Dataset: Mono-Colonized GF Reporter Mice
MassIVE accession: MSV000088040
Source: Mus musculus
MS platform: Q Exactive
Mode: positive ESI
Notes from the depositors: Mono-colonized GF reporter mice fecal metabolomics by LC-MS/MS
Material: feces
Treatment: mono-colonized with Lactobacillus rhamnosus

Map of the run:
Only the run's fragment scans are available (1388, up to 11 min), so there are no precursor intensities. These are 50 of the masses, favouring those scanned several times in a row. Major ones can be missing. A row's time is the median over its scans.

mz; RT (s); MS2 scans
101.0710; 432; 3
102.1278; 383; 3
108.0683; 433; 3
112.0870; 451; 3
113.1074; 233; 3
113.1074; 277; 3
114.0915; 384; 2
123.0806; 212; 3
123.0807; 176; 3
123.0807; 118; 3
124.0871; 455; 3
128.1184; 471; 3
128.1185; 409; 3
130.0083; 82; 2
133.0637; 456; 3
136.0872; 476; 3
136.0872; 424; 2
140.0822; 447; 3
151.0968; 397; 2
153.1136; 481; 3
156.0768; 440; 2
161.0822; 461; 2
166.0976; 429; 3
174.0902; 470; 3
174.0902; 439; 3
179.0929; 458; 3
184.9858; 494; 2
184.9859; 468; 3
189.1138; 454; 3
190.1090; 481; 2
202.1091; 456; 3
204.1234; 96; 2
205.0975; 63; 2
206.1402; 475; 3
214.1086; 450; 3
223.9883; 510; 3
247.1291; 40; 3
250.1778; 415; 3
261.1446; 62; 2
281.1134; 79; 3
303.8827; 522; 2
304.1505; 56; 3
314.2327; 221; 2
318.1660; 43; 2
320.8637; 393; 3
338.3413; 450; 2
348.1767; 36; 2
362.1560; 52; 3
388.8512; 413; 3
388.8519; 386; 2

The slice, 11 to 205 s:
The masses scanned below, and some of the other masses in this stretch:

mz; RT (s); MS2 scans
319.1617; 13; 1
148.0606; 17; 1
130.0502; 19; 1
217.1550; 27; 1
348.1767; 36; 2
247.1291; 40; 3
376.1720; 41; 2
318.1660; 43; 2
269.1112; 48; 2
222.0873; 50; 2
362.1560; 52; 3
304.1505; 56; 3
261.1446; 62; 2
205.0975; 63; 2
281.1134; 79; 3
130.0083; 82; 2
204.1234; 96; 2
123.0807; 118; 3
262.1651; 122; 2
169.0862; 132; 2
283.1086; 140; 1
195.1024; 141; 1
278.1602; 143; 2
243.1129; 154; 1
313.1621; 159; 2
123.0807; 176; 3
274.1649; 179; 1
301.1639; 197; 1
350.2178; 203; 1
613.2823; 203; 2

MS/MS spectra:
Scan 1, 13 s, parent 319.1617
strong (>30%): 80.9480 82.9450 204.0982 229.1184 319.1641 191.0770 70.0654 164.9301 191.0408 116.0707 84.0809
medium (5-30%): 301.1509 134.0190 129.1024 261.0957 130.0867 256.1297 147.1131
Likely formula C12H22N4O6 ([M+H]+, ion C12H23N4O6+). This scan alone may not settle the call. Confidence 0.81.
Assigned peaks:
70.0654: C4H8N+
84.0809: C5H10N+
116.0707: C5H10NO2+
129.1024: C6H13N2O+
130.0867: C6H12NO2+
147.1131: C6H15N2O2+
191.0408: C4H7N4O5+
191.0770: C5H11N4O4+
204.0982: C7H14N3O4+
229.1184: C10H17N2O4+
256.1297: C11H18N3O4+
261.0957: C9H15N3O6+•
301.1509: C12H21N4O5+
319.1641: C12H23N4O6+ precursor

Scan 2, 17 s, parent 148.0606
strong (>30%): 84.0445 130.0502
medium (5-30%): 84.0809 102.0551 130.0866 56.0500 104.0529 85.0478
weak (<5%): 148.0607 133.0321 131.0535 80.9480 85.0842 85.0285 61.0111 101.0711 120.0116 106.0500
C5H9NO4, seen as [M+H]+; assigned to glutamic acid, NC(CCC(=O)O)C(=O)O. Confidence 0.99. Class: Carboxylic acids and derivatives.
Possible structures for C5H9NO4 [M+H]+ (probability):
glutamic acid, NC(CCC(=O)O)C(=O)O (99%)
something else (1%)
Assigned peaks:
56.0500: C3H6N+
84.0445: C4H6NO+
102.0551: C4H8NO2+
130.0502: C5H8NO3+
148.0607: C5H10NO4+ precursor

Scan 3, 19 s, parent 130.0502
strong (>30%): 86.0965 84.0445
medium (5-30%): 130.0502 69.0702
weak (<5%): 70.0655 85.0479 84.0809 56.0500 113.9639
Comes out with scan 2, and together they fit one molecule, C5H9NO4, as [M+H]+ there and [M+H-H2O]+ here. So this ion is probably C5H8NO3+.

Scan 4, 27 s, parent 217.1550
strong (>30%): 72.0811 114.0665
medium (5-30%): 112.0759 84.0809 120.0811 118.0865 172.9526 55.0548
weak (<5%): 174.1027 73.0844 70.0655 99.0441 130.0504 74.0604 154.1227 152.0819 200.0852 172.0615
Tentatively Valylvaline, CC(C)C(N)C(=O)NC(C(=O)O)C(C)C or a related isomer (C10H20N2O3, [M+H]+). Confidence 0.50. Class: Carboxylic acids and derivatives.
Assigned peaks:
55.0548: C4H7+
72.0811: C4H10N+
84.0809: C5H10N+
112.0759: C6H10NO+
118.0865: C5H12NO2+
120.0811: C8H10N+

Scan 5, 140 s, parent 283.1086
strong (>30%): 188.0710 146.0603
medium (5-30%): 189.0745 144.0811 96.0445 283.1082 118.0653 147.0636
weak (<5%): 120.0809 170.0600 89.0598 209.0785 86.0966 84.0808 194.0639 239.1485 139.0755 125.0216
Ion formula probably C16H15N2O3+. This scan alone may not settle the call. Confidence 0.90.
Possible structures for C16H15N2O3 [M]+ (probability):
O=C(O)C(Cc1c[nH]c2ccccc12)[n+]1cccc(O)c1 (in silico) (18%)
something else (82%)
Assigned peaks:
96.0445: C5H6NO+
118.0653: C8H8N+
120.0809: C8H10N+
144.0811: C10H10N+
146.0603: C9H8NO+
188.0710: C11H10NO2+
283.1082: C16H15N2O3+ precursor

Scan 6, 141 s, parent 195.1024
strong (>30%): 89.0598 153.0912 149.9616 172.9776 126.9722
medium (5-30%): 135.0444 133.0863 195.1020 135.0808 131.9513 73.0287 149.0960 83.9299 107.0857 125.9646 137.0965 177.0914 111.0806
Likely formula C11H14O3 ([M+H]+, ion C11H15O3+). Confidence 0.89.
Assigned peaks:
73.0287: C3H5O2+
107.0857: C8H11+
111.0806: C7H11O+
135.0444: C8H7O2+
135.0808: C9H11O+
137.0965: C9H13O+
149.0960: C10H13O+
153.0912: C9H13O2+
177.0914: C11H13O2+
195.1020: C11H15O3+ precursor

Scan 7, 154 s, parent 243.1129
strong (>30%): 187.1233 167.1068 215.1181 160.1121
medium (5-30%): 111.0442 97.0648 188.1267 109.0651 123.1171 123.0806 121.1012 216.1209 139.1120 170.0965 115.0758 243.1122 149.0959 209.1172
Ion formula probably C14H15N2O2+. Confidence 0.74.
Assigned peaks:
97.0648: C6H9O+
109.0651: C7H9O+
111.0442: C6H7O2+
115.0758: C6H11O2+
123.0806: C8H11O+
149.0959: C10H13O+
160.1121: C11H14N+
170.0965: C12H12N+
187.1233: C12H15N2+
215.1181: C13H15N2O+
243.1122: C14H15N2O2+ precursor

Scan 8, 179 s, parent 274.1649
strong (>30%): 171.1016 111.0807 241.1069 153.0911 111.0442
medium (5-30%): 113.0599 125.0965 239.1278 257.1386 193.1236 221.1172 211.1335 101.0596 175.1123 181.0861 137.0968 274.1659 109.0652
The ion is C13H24NO5+. This scan alone may not settle the call. Confidence 0.91.
Assigned peaks:
101.0596: C5H9O2+
109.0652: C7H9O+
111.0442: C6H7O2+
111.0807: C7H11O+
113.0599: C6H9O2+
125.0965: C8H13O+
137.0968: C9H13O+
153.0911: C9H13O2+
171.1016: C9H15O3+
175.1123: C12H15O+
181.0861: C10H13O3+
193.1236: C12H17O2+
211.1335: C12H19O3+
221.1172: C13H17O3+
239.1278: C13H19O4+
257.1386: C13H21O5+
274.1659: C13H24NO5+ precursor

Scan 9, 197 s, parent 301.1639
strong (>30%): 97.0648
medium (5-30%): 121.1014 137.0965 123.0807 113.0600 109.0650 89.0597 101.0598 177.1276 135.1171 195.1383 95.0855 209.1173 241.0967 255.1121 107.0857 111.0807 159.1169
The ion is C15H25O6+. This scan alone may not settle the call. Confidence 0.93.
Assigned peaks:
89.0597: C4H9O2+
95.0855: C7H11+
97.0648: C6H9O+
101.0598: C5H9O2+
107.0857: C8H11+
109.0650: C7H9O+
111.0807: C7H11O+
113.0600: C6H9O2+
121.1014: C9H13+
123.0807: C8H11O+
135.1171: C10H15+
137.0965: C9H13O+
159.1169: C12H15+
177.1276: C12H17O+
195.1383: C12H19O2+
209.1173: C12H17O3+

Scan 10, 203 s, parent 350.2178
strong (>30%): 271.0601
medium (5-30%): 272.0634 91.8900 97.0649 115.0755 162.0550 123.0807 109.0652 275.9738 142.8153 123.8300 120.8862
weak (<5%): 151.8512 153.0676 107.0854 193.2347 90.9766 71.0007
The ion is C16H32NO7+. This scan alone may not settle the call. Some main peaks are unassigned, so the spectrum may be mixed.

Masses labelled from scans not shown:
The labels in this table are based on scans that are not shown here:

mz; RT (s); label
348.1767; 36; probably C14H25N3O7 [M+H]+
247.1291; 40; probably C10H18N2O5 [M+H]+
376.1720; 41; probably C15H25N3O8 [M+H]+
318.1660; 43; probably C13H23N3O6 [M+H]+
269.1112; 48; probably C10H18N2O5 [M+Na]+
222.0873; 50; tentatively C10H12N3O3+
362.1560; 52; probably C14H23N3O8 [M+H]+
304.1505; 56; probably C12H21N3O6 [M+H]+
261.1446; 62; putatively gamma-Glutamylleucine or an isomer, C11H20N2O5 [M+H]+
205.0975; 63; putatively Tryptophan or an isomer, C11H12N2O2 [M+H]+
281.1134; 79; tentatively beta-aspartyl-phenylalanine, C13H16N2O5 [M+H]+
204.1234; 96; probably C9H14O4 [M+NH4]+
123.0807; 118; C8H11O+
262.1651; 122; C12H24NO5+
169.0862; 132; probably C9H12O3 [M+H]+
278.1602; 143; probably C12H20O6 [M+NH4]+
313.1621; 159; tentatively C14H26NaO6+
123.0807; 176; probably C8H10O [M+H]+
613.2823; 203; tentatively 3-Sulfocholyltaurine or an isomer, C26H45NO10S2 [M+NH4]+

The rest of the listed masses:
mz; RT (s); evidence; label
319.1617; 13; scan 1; probably C12H22N4O6 [M+H]+
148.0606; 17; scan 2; glutamic acid, C5H9NO4 [M+H]+
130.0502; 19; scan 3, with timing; probably [M+H-H2O]+ of the molecule that gives 148.0606 (glutamic acid)
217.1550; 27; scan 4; tentatively Valylvaline or an isomer, C10H20N2O3 [M+H]+
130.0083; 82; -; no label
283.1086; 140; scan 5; tentatively C16H15N2O3+
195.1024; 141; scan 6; probably C11H14O3 [M+H]+
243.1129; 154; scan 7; tentatively C14H15N2O2+
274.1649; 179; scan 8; probably C13H24NO5+
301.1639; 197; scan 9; probably C15H25O6+
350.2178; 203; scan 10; probably C16H32NO7+ (the spectrum may be mixed)

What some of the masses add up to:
- At 17 s, 2 masses probably come from one molecule, glutamic acid (C5H9NO4): 148.0606 [M+H]+ and 130.0502 [M+H-H2O]+.